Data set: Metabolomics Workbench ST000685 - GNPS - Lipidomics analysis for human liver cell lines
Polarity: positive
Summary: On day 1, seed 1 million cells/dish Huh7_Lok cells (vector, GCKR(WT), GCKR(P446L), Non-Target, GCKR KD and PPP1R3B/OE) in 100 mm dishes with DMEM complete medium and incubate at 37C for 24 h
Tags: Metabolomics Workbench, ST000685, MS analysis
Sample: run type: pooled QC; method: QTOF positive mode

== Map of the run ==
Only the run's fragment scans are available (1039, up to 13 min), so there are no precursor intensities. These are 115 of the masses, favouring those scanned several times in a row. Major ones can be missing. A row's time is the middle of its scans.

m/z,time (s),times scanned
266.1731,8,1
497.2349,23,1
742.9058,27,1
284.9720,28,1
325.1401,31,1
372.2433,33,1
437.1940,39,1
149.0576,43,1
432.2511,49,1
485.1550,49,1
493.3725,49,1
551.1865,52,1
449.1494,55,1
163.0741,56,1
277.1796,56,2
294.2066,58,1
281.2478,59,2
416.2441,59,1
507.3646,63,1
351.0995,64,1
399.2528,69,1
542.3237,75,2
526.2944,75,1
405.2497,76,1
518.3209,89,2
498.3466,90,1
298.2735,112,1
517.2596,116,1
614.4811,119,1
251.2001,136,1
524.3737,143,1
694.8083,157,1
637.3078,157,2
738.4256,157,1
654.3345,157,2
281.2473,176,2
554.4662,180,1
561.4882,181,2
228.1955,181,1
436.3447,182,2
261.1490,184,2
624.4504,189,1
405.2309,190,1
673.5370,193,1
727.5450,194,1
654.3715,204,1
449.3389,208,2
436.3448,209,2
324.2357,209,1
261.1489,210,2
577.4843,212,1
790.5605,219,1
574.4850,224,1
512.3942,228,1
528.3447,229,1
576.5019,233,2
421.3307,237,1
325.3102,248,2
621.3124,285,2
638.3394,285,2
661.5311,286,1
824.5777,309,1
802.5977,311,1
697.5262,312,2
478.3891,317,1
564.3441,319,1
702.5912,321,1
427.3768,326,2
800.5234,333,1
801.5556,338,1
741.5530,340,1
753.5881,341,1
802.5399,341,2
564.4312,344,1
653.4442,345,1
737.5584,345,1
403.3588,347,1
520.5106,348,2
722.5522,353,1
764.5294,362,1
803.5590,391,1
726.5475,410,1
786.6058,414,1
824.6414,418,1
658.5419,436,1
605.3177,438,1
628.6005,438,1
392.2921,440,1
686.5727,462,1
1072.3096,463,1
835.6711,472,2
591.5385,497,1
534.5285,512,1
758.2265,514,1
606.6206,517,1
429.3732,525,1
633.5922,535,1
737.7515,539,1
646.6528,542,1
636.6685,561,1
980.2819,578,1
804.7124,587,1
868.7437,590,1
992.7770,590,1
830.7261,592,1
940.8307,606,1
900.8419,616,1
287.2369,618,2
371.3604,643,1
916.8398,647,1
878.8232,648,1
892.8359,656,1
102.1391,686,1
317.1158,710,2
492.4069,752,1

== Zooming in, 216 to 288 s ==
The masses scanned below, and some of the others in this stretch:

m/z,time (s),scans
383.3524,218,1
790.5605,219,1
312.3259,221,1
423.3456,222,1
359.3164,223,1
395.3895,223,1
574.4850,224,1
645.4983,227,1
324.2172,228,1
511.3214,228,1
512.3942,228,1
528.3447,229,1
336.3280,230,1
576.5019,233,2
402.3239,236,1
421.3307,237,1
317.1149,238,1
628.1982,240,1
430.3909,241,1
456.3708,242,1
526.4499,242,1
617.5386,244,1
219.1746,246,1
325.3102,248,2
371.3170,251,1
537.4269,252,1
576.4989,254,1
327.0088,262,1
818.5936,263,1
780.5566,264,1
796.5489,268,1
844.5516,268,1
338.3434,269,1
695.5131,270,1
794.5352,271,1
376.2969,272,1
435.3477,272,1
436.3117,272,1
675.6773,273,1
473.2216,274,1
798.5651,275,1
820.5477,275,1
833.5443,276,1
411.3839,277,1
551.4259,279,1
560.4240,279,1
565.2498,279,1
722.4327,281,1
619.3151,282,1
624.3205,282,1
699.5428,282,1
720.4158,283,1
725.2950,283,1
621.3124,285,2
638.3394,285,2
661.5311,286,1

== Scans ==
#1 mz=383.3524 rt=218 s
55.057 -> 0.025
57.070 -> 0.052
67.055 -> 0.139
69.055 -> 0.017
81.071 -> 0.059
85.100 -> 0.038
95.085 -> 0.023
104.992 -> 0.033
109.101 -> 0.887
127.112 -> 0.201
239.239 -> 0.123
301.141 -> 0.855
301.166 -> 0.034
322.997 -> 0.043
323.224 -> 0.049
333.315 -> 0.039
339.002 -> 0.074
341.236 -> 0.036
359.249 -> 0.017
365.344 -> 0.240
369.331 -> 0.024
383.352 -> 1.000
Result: Tentative composition C24H47O3+. (p = 0.81).
Peaks: m/z 383.352 C24H47O3+ precursor; m/z 365.344 C24H45O2+; m/z 333.315 C23H41O+; m/z 239.239 C16H31O+; m/z 127.112 C8H15O+; m/z 109.101 C8H13+; m/z 85.100 C6H13+; m/z 81.071 C6H9+; m/z 67.055 C5H7+; m/z 57.070 C4H9+
Ranked candidates for C24H46O3 [M+H]+: CCC=CCC(O)CCOC(=O)CCCCCCCCCCCCCCC (in silico): 4%; 4-(oxolan-2-yl)butan-2-yl hexadecanoate, CCCCCCCCCCCCCCCC(=O)OC(C)CCC1CCCO1: 4%; CCCCCCCCCCCCCCCC(=O)OC1CCC(C)OC1(C)C (in silico): 3%; something else: 89%

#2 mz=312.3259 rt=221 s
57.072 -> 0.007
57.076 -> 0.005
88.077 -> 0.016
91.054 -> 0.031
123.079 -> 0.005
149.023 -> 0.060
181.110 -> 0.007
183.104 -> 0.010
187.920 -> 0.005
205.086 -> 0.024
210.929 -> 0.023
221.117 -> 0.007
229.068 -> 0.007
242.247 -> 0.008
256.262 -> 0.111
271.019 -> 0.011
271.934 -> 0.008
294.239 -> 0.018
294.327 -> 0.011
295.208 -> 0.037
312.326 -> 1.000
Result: Tentative composition C20H42NO+.

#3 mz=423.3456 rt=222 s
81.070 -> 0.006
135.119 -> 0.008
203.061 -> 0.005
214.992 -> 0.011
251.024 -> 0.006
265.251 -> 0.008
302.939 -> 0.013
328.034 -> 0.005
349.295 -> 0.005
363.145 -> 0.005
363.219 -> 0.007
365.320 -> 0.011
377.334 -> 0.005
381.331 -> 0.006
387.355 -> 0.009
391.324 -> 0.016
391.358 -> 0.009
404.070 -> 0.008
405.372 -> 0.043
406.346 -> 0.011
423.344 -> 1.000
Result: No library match. No confident formula. Precursor loses C2H2O to 381.331. Small ions: 81.070 C6H9+.

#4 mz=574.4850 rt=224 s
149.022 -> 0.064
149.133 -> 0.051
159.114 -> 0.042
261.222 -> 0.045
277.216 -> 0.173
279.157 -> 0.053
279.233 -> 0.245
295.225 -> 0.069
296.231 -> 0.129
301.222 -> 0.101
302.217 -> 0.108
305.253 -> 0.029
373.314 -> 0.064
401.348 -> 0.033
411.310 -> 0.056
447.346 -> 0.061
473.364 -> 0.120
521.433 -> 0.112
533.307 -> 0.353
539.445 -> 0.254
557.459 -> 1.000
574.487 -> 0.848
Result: Ion formula C36H64NO4+; adduct and structure open. (p = 0.99).
Peaks: m/z 574.487 C36H64NO4+ precursor; m/z 557.459 C36H61O4+; m/z 539.445 C36H59O3+; m/z 521.433 C36H57O2+; m/z 473.364 C30H49O4+; m/z 447.346 C28H47O4+; m/z 295.225 C18H31O3+; m/z 279.233 C18H31O2+; m/z 279.157 C16H23O4+; m/z 277.216 C18H29O2+; m/z 261.222 C18H29O+; m/z 149.133 C11H17+; m/z 149.022 C8H5O3+

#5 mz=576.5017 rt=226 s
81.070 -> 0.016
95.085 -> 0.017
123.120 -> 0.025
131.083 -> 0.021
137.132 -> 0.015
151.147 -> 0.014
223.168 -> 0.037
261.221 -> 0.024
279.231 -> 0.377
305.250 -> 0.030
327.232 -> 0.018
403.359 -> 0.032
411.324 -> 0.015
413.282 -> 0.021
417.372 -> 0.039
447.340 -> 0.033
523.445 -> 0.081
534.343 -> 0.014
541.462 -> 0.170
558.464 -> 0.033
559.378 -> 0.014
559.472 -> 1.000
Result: Ion C36H66NO4+, likely [M+NH4]+ of C36H62O4; structure open. (p = 0.97). Class: Fatty Acyls.
Peaks: m/z 559.472 C36H63O4+; m/z 541.462 C36H61O3+; m/z 523.445 C36H59O2+; m/z 279.231 C18H31O2+

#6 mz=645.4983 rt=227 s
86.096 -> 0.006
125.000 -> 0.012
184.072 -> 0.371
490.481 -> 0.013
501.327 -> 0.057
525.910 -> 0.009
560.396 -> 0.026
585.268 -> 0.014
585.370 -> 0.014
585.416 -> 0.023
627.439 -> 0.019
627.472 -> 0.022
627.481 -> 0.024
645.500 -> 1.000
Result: Lipid: SM 30:2;O2 (C35H69N2O6P, [M+H]+).
Peaks: m/z 645.500 C35H70N2O6P+ precursor; m/z 627.481 C35H68N2O5P+; m/z 184.072 C5H15NO4P+

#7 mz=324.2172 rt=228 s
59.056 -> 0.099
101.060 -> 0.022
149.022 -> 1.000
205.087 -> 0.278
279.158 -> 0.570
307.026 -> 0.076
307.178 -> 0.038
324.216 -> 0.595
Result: Tentative composition C18H30NO4+. A better scan would help confirm this. (p = 0.70).
Peaks: m/z 324.216 C18H30NO4+ precursor; m/z 279.158 C16H23O4+; m/z 149.022 C8H5O3+

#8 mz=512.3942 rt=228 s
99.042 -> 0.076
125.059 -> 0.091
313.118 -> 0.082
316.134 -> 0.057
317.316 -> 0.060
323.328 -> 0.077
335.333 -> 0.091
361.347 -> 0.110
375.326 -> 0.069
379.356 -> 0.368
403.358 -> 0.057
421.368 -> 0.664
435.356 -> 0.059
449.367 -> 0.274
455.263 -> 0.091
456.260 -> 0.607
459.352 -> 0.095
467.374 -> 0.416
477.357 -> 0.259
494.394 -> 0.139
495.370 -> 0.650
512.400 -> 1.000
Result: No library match. No confident formula. Precursor loses H2O + NH3 to 477.357.

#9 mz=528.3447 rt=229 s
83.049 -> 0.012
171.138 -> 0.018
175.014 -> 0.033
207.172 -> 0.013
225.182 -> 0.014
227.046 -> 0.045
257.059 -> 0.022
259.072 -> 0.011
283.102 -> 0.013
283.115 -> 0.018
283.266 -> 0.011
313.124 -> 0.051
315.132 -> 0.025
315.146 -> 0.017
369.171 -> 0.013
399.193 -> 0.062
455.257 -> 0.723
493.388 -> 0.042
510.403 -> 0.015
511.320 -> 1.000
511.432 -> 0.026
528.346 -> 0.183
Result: Ion C28H51NO6P+, likely [M+NH4]+ of C28H47O6P; structure open. (p = 0.88).
Peaks: m/z 528.346 C28H51NO6P+ precursor; m/z 511.320 C28H48O6P+; m/z 455.257 C24H40O6P+; m/z 399.193 C20H32O6P+; m/z 227.046 C10H12O4P+

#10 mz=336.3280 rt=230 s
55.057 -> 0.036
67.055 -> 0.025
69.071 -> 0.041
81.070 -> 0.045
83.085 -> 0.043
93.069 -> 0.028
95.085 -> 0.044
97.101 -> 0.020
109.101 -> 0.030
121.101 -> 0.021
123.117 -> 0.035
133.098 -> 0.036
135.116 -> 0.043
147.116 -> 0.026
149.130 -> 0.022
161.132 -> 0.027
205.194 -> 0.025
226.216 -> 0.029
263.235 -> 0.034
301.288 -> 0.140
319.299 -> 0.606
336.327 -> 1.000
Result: Ion formula C22H42NO+; adduct and structure open. (p = 0.99).
Peaks: m/z 336.327 C22H42NO+ precursor; m/z 319.299 C22H39O+; m/z 301.288 C22H37+; m/z 263.235 C18H31O+; m/z 226.216 C14H28NO+; m/z 205.194 C15H25+; m/z 161.132 C12H17+; m/z 147.116 C11H15+; m/z 135.116 C10H15+; m/z 123.117 C9H15+; m/z 109.101 C8H13+; m/z 95.085 C7H11+; m/z 93.069 C7H9+; m/z 83.085 C6H11+; m/z 81.070 C6H9+; m/z 69.071 C5H9+; m/z 67.055 C5H7+

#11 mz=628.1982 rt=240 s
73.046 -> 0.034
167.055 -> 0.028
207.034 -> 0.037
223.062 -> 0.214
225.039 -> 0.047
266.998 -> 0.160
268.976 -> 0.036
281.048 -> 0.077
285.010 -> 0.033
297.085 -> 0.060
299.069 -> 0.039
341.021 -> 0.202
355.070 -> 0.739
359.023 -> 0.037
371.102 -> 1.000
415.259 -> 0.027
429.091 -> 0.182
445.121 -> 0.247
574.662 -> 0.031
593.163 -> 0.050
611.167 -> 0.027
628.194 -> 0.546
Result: Likely siloxane background ion. (p = 0.95)

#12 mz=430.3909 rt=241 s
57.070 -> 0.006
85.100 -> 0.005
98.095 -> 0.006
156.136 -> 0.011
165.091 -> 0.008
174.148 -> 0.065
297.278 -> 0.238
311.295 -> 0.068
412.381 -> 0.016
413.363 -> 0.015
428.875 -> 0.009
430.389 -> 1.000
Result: Ion formula C25H52NO4+; adduct and structure open. (p = 1.00). Class: Fatty Acyls.
Peaks: m/z 430.389 C25H52NO4+ precursor; m/z 413.363 C25H49O4+; m/z 412.381 C25H50NO3+; m/z 311.295 C20H39O2+; m/z 297.278 C19H37O2+; m/z 174.148 C9H20NO2+

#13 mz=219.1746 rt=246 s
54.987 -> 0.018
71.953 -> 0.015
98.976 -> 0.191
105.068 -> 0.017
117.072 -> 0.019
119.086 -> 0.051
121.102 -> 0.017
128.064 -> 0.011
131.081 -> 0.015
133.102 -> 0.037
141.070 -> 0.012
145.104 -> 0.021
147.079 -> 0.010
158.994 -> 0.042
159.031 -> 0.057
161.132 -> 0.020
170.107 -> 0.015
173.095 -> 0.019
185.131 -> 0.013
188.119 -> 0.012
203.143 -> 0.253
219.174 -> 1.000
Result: Ion formula C15H23O+; adduct and structure open. (p = 1.00).
Peaks: m/z 219.174 C15H23O+ precursor; m/z 203.143 C14H19O+; m/z 185.131 C14H17+; m/z 161.132 C12H17+; m/z 133.102 C10H13+; m/z 121.102 C9H13+; m/z 119.086 C9H11+; m/z 105.068 C8H9+

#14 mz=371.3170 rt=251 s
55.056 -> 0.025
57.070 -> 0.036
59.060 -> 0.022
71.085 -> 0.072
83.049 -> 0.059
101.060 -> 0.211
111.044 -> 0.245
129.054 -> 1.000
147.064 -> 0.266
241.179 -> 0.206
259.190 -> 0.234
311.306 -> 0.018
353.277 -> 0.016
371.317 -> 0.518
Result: Ion C22H43O4+, likely [M+H]+ of C22H42O4; structure open. (p = 0.99).
Peaks: m/z 371.317 C22H43O4+ precursor; m/z 259.190 C14H27O4+; m/z 241.179 C14H25O3+; m/z 147.064 C6H11O4+; m/z 129.054 C6H9O3+; m/z 111.044 C6H7O2+; m/z 101.060 C5H9O2+; m/z 83.049 C5H7O+; m/z 71.085 C5H11+

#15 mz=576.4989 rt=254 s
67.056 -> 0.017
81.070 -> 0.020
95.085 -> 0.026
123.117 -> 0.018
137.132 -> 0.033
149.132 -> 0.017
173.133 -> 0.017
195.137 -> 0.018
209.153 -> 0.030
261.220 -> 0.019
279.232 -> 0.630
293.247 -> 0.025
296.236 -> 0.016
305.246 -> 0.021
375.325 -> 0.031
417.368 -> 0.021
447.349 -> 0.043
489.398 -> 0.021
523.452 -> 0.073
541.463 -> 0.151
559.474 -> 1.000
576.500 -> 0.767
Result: Ion C36H66NO4+, likely [M+NH4]+ of C36H62O4; structure open. (p = 0.98).
Peaks: m/z 576.500 C36H66NO4+ precursor; m/z 559.474 C36H63O4+; m/z 541.463 C36H61O3+; m/z 523.452 C36H59O2+; m/z 447.349 C28H47O4+; m/z 279.232 C18H31O2+

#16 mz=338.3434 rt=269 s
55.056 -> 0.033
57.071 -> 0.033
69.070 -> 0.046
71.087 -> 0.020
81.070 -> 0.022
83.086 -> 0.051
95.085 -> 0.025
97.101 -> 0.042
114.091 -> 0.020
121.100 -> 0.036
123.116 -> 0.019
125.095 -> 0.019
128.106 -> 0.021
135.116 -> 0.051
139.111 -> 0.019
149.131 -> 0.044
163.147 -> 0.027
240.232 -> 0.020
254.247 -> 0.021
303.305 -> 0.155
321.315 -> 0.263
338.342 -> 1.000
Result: Lipid FA 22:1 amide (C22H43NO, [M+H]+), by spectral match.
Peaks: m/z 338.342 C22H44NO+ precursor; m/z 321.315 C22H41O+; m/z 303.305 C22H39+; m/z 254.247 C16H32NO+; m/z 240.232 C15H30NO+; m/z 163.147 C12H19+; m/z 149.131 C11H17+; m/z 139.111 C9H15O+; m/z 135.116 C10H15+; m/z 128.106 C7H14NO+; m/z 125.095 C8H13O+; m/z 123.116 C9H15+; m/z 121.100 C9H13+; m/z 114.091 C6H12NO+; m/z 97.101 C7H13+; m/z 95.085 C7H11+; m/z 83.086 C6H11+; m/z 81.070 C6H9+; m/z 71.087 C5H11+; m/z 69.070 C5H9+; m/z 57.071 C4H9+

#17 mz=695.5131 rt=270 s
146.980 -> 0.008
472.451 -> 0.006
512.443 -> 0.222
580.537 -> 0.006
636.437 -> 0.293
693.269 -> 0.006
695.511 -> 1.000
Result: Ion C37H73N2NaO6P+, likely [M+Na]+ of C37H73N2O6P; structure open. (p = 0.99).
Peaks: m/z 695.511 C37H73N2NaO6P+ precursor; m/z 636.437 C34H64NNaO6P+

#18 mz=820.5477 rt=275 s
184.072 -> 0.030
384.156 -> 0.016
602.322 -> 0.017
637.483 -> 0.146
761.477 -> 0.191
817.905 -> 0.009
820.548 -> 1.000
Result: Ion C44H80NNaO9P+, likely [M+Na]+ of C44H80NO9P; structure open. (p = 0.91).
Peaks: m/z 820.548 C44H80NNaO9P+ precursor; m/z 761.477 C41H71NaO9P+

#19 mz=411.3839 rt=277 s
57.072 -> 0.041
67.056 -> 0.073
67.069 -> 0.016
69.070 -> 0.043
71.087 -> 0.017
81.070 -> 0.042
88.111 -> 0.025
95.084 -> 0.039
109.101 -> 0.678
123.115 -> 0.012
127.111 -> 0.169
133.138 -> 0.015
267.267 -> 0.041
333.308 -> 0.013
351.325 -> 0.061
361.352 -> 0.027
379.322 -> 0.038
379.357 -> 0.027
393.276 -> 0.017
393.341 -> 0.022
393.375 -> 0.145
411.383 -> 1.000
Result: Ion formula C26H51O3+; adduct and structure open. (p = 1.00).
Peaks: m/z 411.383 C26H51O3+ precursor; m/z 393.375 C26H49O2+; m/z 379.357 C25H47O2+; m/z 351.325 C23H43O2+; m/z 267.267 C18H35O+; m/z 127.111 C8H15O+; m/z 109.101 C8H13+; m/z 95.084 C7H11+; m/z 81.070 C6H9+; m/z 69.070 C5H9+

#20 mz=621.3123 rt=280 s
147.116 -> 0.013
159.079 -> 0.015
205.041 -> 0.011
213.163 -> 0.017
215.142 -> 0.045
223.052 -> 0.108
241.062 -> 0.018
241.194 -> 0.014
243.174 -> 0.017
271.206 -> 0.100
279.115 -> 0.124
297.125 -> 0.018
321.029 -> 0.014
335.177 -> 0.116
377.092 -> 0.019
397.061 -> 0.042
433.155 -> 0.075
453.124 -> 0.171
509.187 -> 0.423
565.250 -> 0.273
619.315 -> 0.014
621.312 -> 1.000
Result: Ion C33H51O7P2+, likely [M+H]+ of C33H50O7P2; structure open. (p = 0.96). Class: Benzene and substituted derivatives.
Peaks: m/z 621.312 C33H51O7P2+ precursor; m/z 565.250 C29H43O7P2+; m/z 509.187 C25H35O7P2+; m/z 453.124 C21H27O7P2+; m/z 433.155 C19H31O7P2+; m/z 397.061 C17H19O7P2+; m/z 377.092 C15H23O7P2+; m/z 271.206 C19H27O+; m/z 243.174 C17H23O+; m/z 223.052 C11H12O3P+; m/z 215.142 C15H19O+

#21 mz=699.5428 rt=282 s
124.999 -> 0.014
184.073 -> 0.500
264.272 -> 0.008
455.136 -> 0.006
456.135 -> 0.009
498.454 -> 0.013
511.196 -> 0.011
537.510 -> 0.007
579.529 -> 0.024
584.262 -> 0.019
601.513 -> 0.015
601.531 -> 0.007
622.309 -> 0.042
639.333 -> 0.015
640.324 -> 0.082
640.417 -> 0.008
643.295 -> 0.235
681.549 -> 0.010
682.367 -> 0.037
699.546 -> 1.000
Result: Level 3: SM 34:3;O2 | C39H75N2O6P | [M+H]+.
Peaks: m/z 699.546 C39H76N2O6P+ precursor; m/z 184.073 C5H15NO4P+

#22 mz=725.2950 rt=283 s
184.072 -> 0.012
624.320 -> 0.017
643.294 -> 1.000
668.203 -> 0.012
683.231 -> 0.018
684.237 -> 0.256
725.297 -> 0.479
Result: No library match. No confident formula.

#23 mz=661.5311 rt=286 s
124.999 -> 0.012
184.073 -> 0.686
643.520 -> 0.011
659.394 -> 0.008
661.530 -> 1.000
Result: Ion C36H74N2O6P+, likely [M+H]+ of C36H73N2O6P; structure open. (p = 0.99).
Peaks: m/z 661.530 C36H74N2O6P+ precursor; m/z 184.073 C5H15NO4P+

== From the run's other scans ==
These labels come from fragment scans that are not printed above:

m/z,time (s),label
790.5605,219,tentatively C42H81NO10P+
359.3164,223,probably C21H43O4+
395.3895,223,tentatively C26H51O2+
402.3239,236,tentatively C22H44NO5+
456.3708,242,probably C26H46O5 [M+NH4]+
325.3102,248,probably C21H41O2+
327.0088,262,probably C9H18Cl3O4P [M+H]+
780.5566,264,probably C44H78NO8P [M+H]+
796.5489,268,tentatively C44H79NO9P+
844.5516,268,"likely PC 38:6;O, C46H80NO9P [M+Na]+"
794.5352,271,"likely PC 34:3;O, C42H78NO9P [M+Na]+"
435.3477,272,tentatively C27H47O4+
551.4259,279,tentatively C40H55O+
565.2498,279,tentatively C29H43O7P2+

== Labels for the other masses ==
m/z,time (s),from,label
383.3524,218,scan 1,tentatively C24H47O3+
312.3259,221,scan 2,tentatively C20H42NO+
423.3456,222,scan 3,unknown
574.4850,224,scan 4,C36H64NO4+
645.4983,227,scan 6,"SM 30:2;O2, C35H69N2O6P [M+H]+"
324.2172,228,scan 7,tentatively C18H30NO4+
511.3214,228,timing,probably [M+H]+ of the molecule that gives 528.3447 (C28H47O6P)
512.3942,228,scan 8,unknown
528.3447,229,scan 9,probably C28H47O6P [M+NH4]+
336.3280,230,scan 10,C22H42NO+
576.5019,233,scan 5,probably C36H62O4 [M+NH4]+
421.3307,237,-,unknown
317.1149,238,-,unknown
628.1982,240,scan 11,probably a siloxane background ion
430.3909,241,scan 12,C25H52NO4+
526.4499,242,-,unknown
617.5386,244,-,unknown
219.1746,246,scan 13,C15H23O+
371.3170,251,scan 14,probably C22H42O4 [M+H]+
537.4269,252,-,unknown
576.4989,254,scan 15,probably C36H62O4 [M+NH4]+
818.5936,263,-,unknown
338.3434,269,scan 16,"putatively FA 22:1 amide, C22H43NO [M+H]+, usually a lab contaminant"
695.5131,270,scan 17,probably C37H73N2O6P [M+Na]+
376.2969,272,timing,"probably [M+K]+ of the molecule that gives 338.3434 (putatively FA 22:1 amide), usually a lab contaminant"
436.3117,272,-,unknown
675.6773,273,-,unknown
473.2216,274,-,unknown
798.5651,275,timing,probably [M+H]+ of the molecule that gives 820.5477 (C44H80NO9P)
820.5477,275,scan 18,probably C44H80NO9P [M+Na]+
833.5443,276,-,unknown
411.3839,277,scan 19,C26H51O3+
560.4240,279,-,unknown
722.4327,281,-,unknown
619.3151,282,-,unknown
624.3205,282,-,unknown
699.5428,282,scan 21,"SM 34:3;O2, C39H75N2O6P [M+H]+"
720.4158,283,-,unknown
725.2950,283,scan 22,unknown
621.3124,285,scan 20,probably C33H50O7P2 [M+H]+
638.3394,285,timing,probably [M+NH4]+ of the molecule that gives 621.3124 (C33H50O7P2)
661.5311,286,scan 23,probably C36H73N2O6P [M+H]+

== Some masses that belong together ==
- At 229 s, 2 masses probably come from one molecule, C28H47O6P: 528.3447 [M+NH4]+ and 511.3214 [M+H]+.
- At 269 s, 2 masses probably come from one molecule, putatively FA 22:1 amide (C22H43NO), usually a lab contaminant: 338.3434 [M+H]+ and 376.2969 [M+K]+.
- At 275 s, 2 masses probably come from one molecule, C44H80NO9P: 820.5477 [M+Na]+ and 798.5651 [M+H]+.
- At 285 s, 2 masses probably come from one molecule, C33H50O7P2: 621.3124 [M+H]+ and 638.3394 [M+NH4]+.